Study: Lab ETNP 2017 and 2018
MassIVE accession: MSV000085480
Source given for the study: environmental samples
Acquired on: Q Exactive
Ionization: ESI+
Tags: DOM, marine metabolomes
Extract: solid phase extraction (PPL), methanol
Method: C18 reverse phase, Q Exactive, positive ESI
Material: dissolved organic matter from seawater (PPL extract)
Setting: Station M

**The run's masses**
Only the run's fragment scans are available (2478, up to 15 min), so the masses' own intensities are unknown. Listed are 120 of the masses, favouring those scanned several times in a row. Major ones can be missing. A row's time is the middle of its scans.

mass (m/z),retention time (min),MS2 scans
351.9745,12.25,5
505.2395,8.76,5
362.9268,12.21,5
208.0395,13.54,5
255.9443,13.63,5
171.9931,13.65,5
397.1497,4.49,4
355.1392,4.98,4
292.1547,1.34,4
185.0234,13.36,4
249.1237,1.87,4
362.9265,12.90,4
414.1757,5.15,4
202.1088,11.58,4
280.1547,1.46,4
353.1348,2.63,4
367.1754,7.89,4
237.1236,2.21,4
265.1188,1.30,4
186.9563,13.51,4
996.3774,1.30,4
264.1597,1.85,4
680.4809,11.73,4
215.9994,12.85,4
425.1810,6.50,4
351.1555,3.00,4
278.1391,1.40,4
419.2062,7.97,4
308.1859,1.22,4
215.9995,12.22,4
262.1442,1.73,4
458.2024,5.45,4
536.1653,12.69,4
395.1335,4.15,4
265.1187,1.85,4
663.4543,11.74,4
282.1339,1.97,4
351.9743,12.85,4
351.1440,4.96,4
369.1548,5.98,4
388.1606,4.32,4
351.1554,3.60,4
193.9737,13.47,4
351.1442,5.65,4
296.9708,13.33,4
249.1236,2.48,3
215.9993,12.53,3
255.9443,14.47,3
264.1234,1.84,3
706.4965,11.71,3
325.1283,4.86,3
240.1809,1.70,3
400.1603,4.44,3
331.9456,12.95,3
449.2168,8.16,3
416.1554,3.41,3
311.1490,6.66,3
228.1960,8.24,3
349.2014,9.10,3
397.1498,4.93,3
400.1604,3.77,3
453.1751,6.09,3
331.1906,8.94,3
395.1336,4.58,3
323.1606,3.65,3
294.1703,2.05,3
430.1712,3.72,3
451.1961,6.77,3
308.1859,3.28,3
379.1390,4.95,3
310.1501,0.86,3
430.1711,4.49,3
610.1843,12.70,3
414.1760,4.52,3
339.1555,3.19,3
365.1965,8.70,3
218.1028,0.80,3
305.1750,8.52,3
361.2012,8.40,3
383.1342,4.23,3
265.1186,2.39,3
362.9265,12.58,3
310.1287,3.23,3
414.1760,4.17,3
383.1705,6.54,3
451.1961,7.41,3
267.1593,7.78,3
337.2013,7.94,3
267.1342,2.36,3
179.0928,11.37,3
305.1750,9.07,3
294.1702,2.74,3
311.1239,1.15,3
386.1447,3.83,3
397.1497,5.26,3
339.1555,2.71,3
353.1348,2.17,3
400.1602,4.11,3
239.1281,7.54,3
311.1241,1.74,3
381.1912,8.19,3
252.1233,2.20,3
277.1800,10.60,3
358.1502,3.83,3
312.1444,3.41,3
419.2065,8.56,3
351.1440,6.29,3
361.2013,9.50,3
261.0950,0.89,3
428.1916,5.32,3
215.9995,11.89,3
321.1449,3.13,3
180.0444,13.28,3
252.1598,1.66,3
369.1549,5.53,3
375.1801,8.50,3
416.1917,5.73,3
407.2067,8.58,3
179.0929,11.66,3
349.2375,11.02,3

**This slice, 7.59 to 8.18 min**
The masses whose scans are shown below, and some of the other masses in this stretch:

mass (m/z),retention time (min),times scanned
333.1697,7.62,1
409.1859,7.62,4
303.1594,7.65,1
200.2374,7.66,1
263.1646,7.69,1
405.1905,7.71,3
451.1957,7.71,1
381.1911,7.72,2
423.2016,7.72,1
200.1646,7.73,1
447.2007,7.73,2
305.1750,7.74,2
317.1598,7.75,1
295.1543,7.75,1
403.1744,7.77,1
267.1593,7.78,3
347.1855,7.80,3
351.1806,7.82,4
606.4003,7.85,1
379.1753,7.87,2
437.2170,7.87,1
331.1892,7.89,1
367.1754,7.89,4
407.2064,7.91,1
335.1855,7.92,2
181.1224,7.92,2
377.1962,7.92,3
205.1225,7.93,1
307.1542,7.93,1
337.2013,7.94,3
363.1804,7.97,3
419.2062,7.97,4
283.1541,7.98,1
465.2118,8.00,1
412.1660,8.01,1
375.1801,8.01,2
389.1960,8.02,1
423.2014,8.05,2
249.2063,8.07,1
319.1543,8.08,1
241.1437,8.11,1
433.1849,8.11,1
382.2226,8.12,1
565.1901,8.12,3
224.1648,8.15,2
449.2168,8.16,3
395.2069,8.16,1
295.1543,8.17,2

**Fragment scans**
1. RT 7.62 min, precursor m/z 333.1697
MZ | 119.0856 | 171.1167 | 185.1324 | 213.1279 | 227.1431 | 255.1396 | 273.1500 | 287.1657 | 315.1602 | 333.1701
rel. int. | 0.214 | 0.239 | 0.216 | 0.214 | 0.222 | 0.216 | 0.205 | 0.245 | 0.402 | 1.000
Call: Ion formula C19H25O5+; adduct and structure open.
Peak assignments: 333.1701 = precursor; 315.1602 = C19H23O4+; 227.1431 = C16H19O+; 213.1279 = C15H17O+; 185.1324 = C14H17+; 171.1167 = C13H15+; 119.0856 = C9H11+

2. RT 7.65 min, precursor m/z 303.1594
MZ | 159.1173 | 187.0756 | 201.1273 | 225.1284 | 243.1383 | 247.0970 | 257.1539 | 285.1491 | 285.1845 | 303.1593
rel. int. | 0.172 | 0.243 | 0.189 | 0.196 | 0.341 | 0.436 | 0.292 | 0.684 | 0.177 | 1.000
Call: Ion formula C18H23O4+; adduct and structure open.
Peak assignments: 303.1593 = precursor; 285.1491 = C18H21O3+; 257.1539 = C17H21O2+; 247.0970 = C14H15O4+; 243.1383 = C16H19O2+; 225.1284 = C16H17O+; 201.1273 = C14H17O+; 187.0756 = C12H11O2+; 159.1173 = C12H15+

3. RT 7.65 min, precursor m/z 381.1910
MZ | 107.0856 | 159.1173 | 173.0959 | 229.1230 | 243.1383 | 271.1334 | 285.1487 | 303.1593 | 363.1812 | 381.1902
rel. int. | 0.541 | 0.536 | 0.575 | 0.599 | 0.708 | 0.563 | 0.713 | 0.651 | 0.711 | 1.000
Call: Likely formula C20H28O7 ([M+H]+, ion C20H29O7+).
Peak assignments: 381.1902 = precursor; 363.1812 = C20H27O6+; 303.1593 = C18H23O4+; 285.1487 = C18H21O3+; 271.1334 = C17H19O3+; 243.1383 = C16H19O2+; 229.1230 = C15H17O2+; 173.0959 = C12H13O+; 159.1173 = C12H15+; 107.0856 = C8H11+

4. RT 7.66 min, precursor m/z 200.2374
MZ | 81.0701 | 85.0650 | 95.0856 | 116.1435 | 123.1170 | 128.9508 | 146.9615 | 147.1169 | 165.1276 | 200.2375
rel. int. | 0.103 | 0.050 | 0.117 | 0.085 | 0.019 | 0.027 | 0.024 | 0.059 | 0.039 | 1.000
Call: Best ion formula, uncertain: C13H30N+.

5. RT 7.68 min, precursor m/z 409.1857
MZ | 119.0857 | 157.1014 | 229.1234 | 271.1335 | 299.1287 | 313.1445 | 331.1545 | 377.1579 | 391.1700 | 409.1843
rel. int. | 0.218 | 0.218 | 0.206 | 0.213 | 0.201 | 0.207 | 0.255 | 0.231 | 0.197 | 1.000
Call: Likely formula C21H28O8 ([M+H]+, ion C21H29O8+).
Peak assignments: 409.1843 = precursor; 331.1545 = C19H23O5+; 313.1445 = C19H21O4+; 299.1287 = C18H19O4+; 271.1335 = C17H19O3+; 229.1234 = C15H17O2+; 157.1014 = C12H13+; 119.0857 = C9H11+

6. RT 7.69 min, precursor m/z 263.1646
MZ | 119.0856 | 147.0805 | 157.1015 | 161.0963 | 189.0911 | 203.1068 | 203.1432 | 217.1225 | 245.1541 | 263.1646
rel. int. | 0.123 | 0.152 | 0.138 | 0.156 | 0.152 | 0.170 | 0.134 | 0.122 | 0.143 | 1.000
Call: Ion formula C16H23O3+; adduct and structure open.
Peak assignments: 263.1646 = precursor; 245.1541 = C16H21O2+; 217.1225 = C14H17O2+; 203.1432 = C14H19O+; 203.1068 = C13H15O2+; 189.0911 = C12H13O2+; 161.0963 = C11H13O+; 157.1015 = C12H13+; 147.0805 = C10H11O+; 119.0856 = C9H11+

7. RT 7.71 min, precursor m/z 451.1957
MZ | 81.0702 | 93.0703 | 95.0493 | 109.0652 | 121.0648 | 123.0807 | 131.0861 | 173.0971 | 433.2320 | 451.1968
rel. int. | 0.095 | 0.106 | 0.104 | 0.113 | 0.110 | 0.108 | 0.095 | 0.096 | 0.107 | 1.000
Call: Ion formula C23H31O9+; adduct and structure open. A better scan would help confirm this.
Peak assignments: 451.1968 = precursor; 173.0971 = C12H13O+; 131.0861 = C10H11+; 123.0807 = C8H11O+; 121.0648 = C8H9O+; 109.0652 = C7H9O+; 95.0493 = C6H7O+; 93.0703 = C7H9+; 81.0702 = C6H9+

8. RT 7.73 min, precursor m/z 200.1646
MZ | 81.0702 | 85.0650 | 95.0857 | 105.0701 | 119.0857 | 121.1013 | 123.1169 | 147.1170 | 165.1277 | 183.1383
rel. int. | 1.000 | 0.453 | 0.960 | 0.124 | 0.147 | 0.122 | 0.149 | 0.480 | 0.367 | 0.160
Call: Ion formula C11H22NO2+; adduct and structure open.
Peak assignments: 183.1383 = C11H19O2+; 165.1277 = C11H17O+; 147.1170 = C11H15+; 123.1169 = C9H15+; 121.1013 = C9H13+; 119.0857 = C9H11+; 105.0701 = C8H9+; 95.0857 = C7H11+; 85.0650 = C5H9O+; 81.0702 = C6H9+

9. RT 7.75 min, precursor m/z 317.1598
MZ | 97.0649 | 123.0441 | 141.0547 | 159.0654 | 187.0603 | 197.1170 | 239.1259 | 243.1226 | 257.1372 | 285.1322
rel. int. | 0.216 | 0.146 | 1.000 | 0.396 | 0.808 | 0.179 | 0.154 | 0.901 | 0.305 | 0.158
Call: Likely formula C15H24O7 ([M+H]+, ion C15H25O7+).
Peak assignments: 243.1226 = C12H19O5+; 197.1170 = C11H17O3+; 187.0603 = C8H11O5+; 159.0654 = C7H11O4+; 141.0547 = C7H9O3+; 123.0441 = C7H7O2+; 97.0649 = C6H9O+

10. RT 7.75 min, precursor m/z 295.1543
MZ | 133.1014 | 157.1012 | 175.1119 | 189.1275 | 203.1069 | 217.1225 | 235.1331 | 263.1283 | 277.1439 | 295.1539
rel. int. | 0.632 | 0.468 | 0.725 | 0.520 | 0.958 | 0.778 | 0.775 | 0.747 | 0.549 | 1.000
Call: Likely formula C16H22O5 ([M+H]+, ion C16H23O5+).
Peak assignments: 295.1539 = precursor; 277.1439 = C16H21O4+; 263.1283 = C15H19O4+; 235.1331 = C14H19O3+; 217.1225 = C14H17O2+; 203.1069 = C13H15O2+; 189.1275 = C13H17O+; 175.1119 = C12H15O+; 157.1012 = C12H13+; 133.1014 = C10H13+

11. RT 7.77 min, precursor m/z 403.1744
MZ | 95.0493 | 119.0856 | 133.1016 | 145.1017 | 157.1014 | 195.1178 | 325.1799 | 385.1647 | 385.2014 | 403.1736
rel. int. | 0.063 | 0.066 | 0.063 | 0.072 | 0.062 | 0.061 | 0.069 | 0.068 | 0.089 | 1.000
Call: Comes out with scan 3, and the two masses fit one molecule, C20H28O7, as [M+H]+ there and [M+Na]+ here. Going by this scan only: Best ion formula, uncertain: C22H27O7+. A better scan would help confirm this.
Peak assignments: 403.1736 = precursor; 385.1647 = C22H25O6+; 325.1799 = C21H25O3+; 195.1178 = C15H15+; 157.1014 = C12H13+; 133.1016 = C10H13+; 119.0856 = C9H11+; 95.0493 = C6H7O+

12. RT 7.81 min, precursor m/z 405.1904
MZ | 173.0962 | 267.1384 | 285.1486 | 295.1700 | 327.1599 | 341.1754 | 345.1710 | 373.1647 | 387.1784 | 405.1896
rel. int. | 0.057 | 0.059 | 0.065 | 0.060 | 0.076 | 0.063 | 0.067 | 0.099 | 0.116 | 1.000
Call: Best ion formula, uncertain: C22H29O7+.
Peak assignments: 405.1896 = precursor; 373.1647 = C21H25O6+; 345.1710 = C20H25O5+; 341.1754 = C21H25O4+; 327.1599 = C20H23O4+; 295.1700 = C20H23O2+; 285.1486 = C18H21O3+; 267.1384 = C18H19O2+; 173.0962 = C12H13O+

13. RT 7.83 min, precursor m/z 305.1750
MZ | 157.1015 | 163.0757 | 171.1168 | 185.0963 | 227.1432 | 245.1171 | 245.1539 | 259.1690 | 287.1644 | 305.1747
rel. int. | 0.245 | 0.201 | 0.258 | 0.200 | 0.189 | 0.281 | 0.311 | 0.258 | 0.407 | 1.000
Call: Ion formula C18H25O4+; adduct and structure open.
Peak assignments: 305.1747 = precursor; 287.1644 = C18H23O3+; 259.1690 = C17H23O2+; 245.1539 = C16H21O2+; 245.1171 = C15H17O3+; 227.1432 = C16H19O+; 185.0963 = C13H13O+; 171.1168 = C13H15+; 163.0757 = C10H11O2+; 157.1015 = C12H13+

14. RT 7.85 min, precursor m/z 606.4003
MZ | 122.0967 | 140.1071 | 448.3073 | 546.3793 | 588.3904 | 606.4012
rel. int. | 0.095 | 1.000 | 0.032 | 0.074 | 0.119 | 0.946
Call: Best ion formula, uncertain: C34H56NO8+.
Peak assignments: 606.4012 = precursor; 588.3904 = C34H54NO7+; 546.3793 = C32H52NO6+; 140.1071 = C8H14NO+; 122.0967 = C8H12N+

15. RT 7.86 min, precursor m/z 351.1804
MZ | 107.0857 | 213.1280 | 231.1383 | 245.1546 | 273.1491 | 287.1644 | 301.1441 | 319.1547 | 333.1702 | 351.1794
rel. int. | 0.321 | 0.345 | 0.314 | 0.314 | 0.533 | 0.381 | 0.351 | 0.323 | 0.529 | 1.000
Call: Likely formula C19H26O6 ([M+H]+, ion C19H27O6+).
Peak assignments: 351.1794 = precursor; 333.1702 = C19H25O5+; 319.1547 = C18H23O5+; 301.1441 = C18H21O4+; 287.1644 = C18H23O3+; 273.1491 = C17H21O3+; 245.1546 = C16H21O2+; 231.1383 = C15H19O2+; 213.1280 = C15H17O+; 107.0857 = C8H11+

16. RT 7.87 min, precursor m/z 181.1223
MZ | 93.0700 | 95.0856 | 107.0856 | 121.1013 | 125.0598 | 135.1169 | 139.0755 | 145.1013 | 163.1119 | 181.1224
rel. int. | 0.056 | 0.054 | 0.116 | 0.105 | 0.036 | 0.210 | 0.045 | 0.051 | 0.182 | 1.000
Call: [M+H]+ of Dihydroactinidiolide (C11H16O2); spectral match. CC1(C)CCCC2(C)OC(=O)C=C12.
Peak assignments: 181.1224 = precursor; 163.1119 = C11H15O+; 139.0755 = C8H11O2+; 135.1169 = C10H15+; 125.0598 = C7H9O2+; 121.1013 = C9H13+; 107.0856 = C8H11+; 95.0856 = C7H11+; 93.0700 = C7H9+

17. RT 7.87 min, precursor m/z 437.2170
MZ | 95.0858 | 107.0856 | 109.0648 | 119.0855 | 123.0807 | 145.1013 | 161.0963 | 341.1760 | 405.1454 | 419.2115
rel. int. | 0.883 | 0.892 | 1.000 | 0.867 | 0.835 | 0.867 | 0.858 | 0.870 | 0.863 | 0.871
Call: Best ion formula, uncertain: C23H33O8+.
Peak assignments: 341.1760 = C21H25O4+; 161.0963 = C11H13O+; 123.0807 = C8H11O+; 119.0855 = C9H11+; 109.0648 = C7H9O+; 107.0856 = C8H11+; 95.0858 = C7H11+

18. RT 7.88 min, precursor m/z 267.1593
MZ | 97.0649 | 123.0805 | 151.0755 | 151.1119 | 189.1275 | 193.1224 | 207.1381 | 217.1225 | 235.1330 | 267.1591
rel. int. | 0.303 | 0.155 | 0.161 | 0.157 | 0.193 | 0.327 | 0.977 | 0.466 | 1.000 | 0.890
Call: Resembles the [M+H]+ spectrum of Methyl jasmonate (CCC=CCC1C(=O)CCC1CC(=O)OC, m/z 225.1485); the precursor differs by +C2H2O. 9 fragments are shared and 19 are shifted. Ion C15H23O4+, neutral C15H22O4. The link is tentative.
Peak assignments: 267.1591 = precursor; 235.1330 = C14H19O3+; 217.1225 = C14H17O2+; 207.1381 = C13H19O2+; 193.1224 = C12H17O2+; 189.1275 = C13H17O+; 151.1119 = C10H15O+; 151.0755 = C9H11O2+; 123.0805 = C8H11O+; 97.0649 = C6H9O+

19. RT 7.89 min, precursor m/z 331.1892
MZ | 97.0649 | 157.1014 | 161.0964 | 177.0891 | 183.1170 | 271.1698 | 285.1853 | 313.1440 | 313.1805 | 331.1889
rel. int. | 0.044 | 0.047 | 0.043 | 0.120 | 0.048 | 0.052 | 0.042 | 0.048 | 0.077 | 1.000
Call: Ion formula C20H27O4+; adduct and structure open.
Peak assignments: 331.1889 = precursor; 313.1805 = C20H25O3+; 285.1853 = C19H25O2+; 271.1698 = C18H23O2+; 183.1170 = C14H15+; 161.0964 = C11H13O+; 157.1014 = C12H13+; 97.0649 = C6H9O+

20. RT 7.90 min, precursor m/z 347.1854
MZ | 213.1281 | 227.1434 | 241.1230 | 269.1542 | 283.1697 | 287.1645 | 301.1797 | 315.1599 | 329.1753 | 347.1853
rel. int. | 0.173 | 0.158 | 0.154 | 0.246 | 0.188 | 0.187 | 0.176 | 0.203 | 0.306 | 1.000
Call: Ion formula C20H27O5+; adduct and structure open.
Peak assignments: 347.1853 = precursor; 329.1753 = C20H25O4+; 315.1599 = C19H23O4+; 301.1797 = C19H25O3+; 287.1645 = C18H23O3+; 283.1697 = C19H23O2+; 269.1542 = C18H21O2+; 241.1230 = C16H17O2+; 227.1434 = C16H19O+; 213.1281 = C15H17O+

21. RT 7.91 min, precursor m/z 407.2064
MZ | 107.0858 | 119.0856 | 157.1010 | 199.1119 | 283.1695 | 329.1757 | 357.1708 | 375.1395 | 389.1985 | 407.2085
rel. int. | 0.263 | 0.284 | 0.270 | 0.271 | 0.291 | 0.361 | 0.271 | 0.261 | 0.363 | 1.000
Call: Best ion formula, uncertain: C22H31O7+.
Peak assignments: 407.2085 = precursor; 357.1708 = C21H25O5+; 329.1757 = C20H25O4+; 283.1695 = C19H23O2+; 199.1119 = C14H15O+; 157.1010 = C12H13+; 119.0856 = C9H11+; 107.0858 = C8H11+

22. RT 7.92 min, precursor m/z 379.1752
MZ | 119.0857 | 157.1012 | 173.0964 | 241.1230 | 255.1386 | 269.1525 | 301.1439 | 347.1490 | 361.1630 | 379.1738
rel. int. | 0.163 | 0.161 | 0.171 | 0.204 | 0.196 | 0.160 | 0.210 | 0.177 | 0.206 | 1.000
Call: Likely formula C20H26O7 ([M+H]+, ion C20H27O7+).
Peak assignments: 379.1738 = precursor; 347.1490 = C19H23O6+; 301.1439 = C18H21O4+; 255.1386 = C17H19O2+; 241.1230 = C16H17O2+; 173.0964 = C12H13O+; 157.1012 = C12H13+; 119.0857 = C9H11+

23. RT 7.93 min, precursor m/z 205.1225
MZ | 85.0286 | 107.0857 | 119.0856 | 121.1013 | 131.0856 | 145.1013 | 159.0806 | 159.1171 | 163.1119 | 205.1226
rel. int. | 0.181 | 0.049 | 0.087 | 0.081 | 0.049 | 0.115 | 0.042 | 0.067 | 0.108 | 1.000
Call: Ion formula C13H17O2+; adduct and structure open.
Peak assignments: 205.1226 = precursor; 163.1119 = C11H15O+; 159.1171 = C12H15+; 159.0806 = C11H11O+; 131.0856 = C10H11+; 121.1013 = C9H13+; 119.0856 = C9H11+; 107.0857 = C8H11+; 85.0286 = C4H5O2+

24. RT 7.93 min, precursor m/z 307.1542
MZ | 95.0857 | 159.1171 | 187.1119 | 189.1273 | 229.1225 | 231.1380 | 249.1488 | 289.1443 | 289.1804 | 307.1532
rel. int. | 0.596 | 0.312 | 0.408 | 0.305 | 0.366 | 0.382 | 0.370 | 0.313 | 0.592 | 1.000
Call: Ion formula C17H23O5+; adduct and structure open.
Peak assignments: 307.1532 = precursor; 289.1443 = C17H21O4+; 249.1488 = C15H21O3+; 231.1380 = C15H19O2+; 229.1225 = C15H17O2+; 189.1273 = C13H17O+; 187.1119 = C13H15O+; 159.1171 = C12H15+; 95.0857 = C7H11+

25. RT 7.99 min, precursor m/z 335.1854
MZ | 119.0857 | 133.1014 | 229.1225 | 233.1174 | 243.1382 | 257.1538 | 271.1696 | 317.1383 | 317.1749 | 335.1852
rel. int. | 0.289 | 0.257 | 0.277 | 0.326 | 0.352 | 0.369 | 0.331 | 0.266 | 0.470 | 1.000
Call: Ion formula C19H27O5+; adduct and structure open.
Peak assignments: 335.1852 = precursor; 317.1749 = C19H25O4+; 271.1696 = C18H23O2+; 257.1538 = C17H21O2+; 243.1382 = C16H19O2+; 233.1174 = C14H17O3+; 229.1225 = C15H17O2+; 133.1014 = C10H13+; 119.0857 = C9H11+

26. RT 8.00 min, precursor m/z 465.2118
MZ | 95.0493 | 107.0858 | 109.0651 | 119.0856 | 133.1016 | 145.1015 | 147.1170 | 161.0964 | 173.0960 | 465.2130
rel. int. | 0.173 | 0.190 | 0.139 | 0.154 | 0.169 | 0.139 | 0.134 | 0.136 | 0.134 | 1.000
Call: Best ion formula, uncertain: C24H33O9+.
Peak assignments: 465.2130 = precursor; 173.0960 = C12H13O+; 161.0964 = C11H13O+; 147.1170 = C11H15+; 133.1016 = C10H13+; 119.0856 = C9H11+; 109.0651 = C7H9O+; 107.0858 = C8H11+; 95.0493 = C6H7O+

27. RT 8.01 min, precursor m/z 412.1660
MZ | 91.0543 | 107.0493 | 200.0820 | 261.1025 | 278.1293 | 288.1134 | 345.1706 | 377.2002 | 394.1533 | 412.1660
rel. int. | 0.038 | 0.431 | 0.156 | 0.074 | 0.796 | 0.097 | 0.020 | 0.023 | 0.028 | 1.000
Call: Level 2: Coelenteramide | C25H21N3O3 | [M+H]+ | O=C(Cc1ccc(O)cc1)Nc1ncc(-c2ccc(O)cc2)nc1Cc1ccccc1 Stereochemistry is not determined.
Peak assignments: 412.1660 = precursor; 288.1134 = C18H14N3O+; 278.1293 = C17H16N3O+; 261.1025 = C17H13N2O+; 200.0820 = C11H10N3O+; 107.0493 = C7H7O+ hydroxybenzyl; 91.0543 = C7H7+ benzyl/tropylium

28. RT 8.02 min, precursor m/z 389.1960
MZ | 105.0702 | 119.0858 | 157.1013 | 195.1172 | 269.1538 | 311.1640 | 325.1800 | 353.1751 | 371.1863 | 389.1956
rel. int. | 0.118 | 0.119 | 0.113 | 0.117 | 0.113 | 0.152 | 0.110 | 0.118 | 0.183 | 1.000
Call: Ion formula C22H29O6+; adduct and structure open.
Peak assignments: 389.1956 = precursor; 371.1863 = C22H27O5+; 353.1751 = C22H25O4+; 325.1800 = C21H25O3+; 311.1640 = C20H23O3+; 269.1538 = C18H21O2+; 195.1172 = C15H15+; 157.1013 = C12H13+; 119.0858 = C9H11+; 105.0702 = C8H9+

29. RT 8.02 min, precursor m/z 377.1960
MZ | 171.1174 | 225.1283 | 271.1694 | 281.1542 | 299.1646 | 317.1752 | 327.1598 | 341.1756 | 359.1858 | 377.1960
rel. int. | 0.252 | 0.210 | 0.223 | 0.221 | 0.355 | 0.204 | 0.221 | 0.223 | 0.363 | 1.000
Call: Likely formula C21H28O6 ([M+H]+, ion C21H29O6+).
Peak assignments: 377.1960 = precursor; 359.1858 = C21H27O5+; 341.1756 = C21H25O4+; 327.1598 = C20H23O4+; 317.1752 = C19H25O4+; 299.1646 = C19H23O3+; 281.1542 = C19H21O2+; 271.1694 = C18H23O2+; 225.1283 = C16H17O+; 171.1174 = C13H15+

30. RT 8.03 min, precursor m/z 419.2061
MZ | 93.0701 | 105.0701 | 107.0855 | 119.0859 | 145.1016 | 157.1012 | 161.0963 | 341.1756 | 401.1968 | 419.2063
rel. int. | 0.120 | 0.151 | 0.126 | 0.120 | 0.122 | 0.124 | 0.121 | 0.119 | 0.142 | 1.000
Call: Best ion formula, uncertain: C23H31O7+.
Peak assignments: 419.2063 = precursor; 401.1968 = C23H29O6+; 341.1756 = C21H25O4+; 161.0963 = C11H13O+; 157.1012 = C12H13+; 119.0859 = C9H11+; 107.0855 = C8H11+; 105.0701 = C8H9+; 93.0701 = C7H9+

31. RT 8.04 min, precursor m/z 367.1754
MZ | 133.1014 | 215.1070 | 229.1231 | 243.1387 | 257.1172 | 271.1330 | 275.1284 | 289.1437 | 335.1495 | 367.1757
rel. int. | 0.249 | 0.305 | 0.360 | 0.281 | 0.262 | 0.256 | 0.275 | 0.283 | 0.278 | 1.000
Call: Ion formula C19H27O7+; adduct and structure open.
Peak assignments: 367.1757 = precursor; 335.1495 = C18H23O6+; 289.1437 = C17H21O4+; 275.1284 = C16H19O4+; 271.1330 = C17H19O3+; 257.1172 = C16H17O3+; 243.1387 = C16H19O2+; 229.1231 = C15H17O2+; 215.1070 = C14H15O2+; 133.1014 = C10H13+

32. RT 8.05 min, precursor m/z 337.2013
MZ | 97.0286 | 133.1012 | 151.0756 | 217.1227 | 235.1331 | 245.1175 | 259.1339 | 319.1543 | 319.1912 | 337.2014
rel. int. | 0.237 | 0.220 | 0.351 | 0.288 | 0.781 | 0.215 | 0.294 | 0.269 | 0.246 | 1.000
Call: Ion formula C19H29O5+; adduct and structure open.
Peak assignments: 337.2014 = precursor; 319.1912 = C19H27O4+; 259.1339 = C16H19O3+; 235.1331 = C14H19O3+; 217.1227 = C14H17O2+; 151.0756 = C9H11O2+; 133.1012 = C10H13+; 97.0286 = C5H5O2+

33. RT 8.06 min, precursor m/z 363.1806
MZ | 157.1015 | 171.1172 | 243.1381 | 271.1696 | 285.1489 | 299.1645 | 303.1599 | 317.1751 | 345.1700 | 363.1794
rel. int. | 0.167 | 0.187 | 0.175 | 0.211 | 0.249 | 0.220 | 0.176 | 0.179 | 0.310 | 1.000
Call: Ion formula C20H27O6+; adduct and structure open.
Peak assignments: 363.1794 = precursor; 345.1700 = C20H25O5+; 317.1751 = C19H25O4+; 303.1599 = C18H23O4+; 299.1645 = C19H23O3+; 285.1489 = C18H21O3+; 271.1696 = C18H23O2+; 243.1381 = C16H19O2+; 171.1172 = C13H15+; 157.1015 = C12H13+

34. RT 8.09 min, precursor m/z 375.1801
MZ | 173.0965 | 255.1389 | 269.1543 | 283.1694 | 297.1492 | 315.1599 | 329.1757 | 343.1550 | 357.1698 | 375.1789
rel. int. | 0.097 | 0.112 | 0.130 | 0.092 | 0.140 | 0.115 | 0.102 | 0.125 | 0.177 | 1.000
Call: Ion formula C21H27O6+; adduct and structure open.
Peak assignments: 375.1789 = precursor; 357.1698 = C21H25O5+; 343.1550 = C20H23O5+; 329.1757 = C20H25O4+; 315.1599 = C19H23O4+; 297.1492 = C19H21O3+; 283.1694 = C19H23O2+; 269.1543 = C18H21O2+; 255.1389 = C17H19O2+; 173.0965 = C12H13O+

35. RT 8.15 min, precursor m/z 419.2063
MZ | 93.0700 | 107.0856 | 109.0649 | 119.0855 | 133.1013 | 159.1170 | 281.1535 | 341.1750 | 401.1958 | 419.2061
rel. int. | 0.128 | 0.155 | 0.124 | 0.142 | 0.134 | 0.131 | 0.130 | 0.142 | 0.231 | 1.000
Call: Ion formula C23H31O7+; adduct and structure open.
Peak assignments: 419.2061 = precursor; 401.1958 = C23H29O6+; 341.1750 = C21H25O4+; 281.1535 = C19H21O2+; 159.1170 = C12H15+; 133.1013 = C10H13+; 119.0855 = C9H11+; 109.0649 = C7H9O+; 107.0856 = C8H11+; 93.0700 = C7H9+

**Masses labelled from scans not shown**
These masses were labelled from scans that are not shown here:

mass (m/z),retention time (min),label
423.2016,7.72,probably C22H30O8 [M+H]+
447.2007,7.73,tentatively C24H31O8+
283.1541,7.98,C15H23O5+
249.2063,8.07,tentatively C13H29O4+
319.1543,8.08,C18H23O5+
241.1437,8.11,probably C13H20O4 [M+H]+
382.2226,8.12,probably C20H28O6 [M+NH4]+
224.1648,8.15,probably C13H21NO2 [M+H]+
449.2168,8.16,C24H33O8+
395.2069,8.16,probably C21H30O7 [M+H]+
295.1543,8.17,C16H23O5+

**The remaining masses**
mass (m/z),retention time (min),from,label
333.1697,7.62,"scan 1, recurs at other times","C19H25O5+ (perhaps background, or a peak's tail)"
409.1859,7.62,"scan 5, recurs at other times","probably C21H28O8 [M+H]+ (perhaps background, or a peak's tail)"
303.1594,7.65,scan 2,C18H23O4+
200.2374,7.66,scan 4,tentatively C13H30N+
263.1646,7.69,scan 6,C16H23O3+
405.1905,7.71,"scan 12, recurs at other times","tentatively C22H29O7+ (perhaps background, or a peak's tail)"
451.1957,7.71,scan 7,probably C23H31O9+
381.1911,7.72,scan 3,probably C20H28O7 [M+H]+
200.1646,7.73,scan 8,C11H22NO2+
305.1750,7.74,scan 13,C18H25O4+
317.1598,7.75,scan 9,probably C15H24O7 [M+H]+
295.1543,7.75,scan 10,probably C16H22O5 [M+H]+
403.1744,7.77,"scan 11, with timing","tentatively C22H27O7+, though it may just be [M+Na]+ of the molecule that gives 381.1911 (C20H28O7)"
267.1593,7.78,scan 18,probably C15H22O4 [M+H]+
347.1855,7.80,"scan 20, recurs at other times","C20H27O5+ (perhaps background, or a peak's tail)"
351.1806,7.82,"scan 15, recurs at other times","probably C19H26O6 [M+H]+ (perhaps background, or a peak's tail)"
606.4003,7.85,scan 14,tentatively C34H56NO8+
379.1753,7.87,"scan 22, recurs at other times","probably C20H26O7 [M+H]+ (perhaps background, or a peak's tail)"
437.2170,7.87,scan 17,tentatively C23H33O8+
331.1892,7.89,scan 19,C20H27O4+
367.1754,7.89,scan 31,C19H27O7+
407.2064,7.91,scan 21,tentatively C22H31O7+
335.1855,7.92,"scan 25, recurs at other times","C19H27O5+ (perhaps background, or a peak's tail)"
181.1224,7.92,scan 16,"putatively Dihydroactinidiolide, C11H16O2 [M+H]+"
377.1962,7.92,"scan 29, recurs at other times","probably C21H28O6 [M+H]+ (perhaps background, or a peak's tail)"
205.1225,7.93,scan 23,C13H17O2+
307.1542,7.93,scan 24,C17H23O5+
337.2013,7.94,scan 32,C19H29O5+
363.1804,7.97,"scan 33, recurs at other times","C20H27O6+ (perhaps background, or a peak's tail)"
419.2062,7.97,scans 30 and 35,tentatively C23H31O7+
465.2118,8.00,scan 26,tentatively C24H33O9+
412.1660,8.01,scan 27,"putatively Coelenteramide, C25H21N3O3 [M+H]+"
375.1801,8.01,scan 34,C21H27O6+
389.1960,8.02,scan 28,C22H29O6+
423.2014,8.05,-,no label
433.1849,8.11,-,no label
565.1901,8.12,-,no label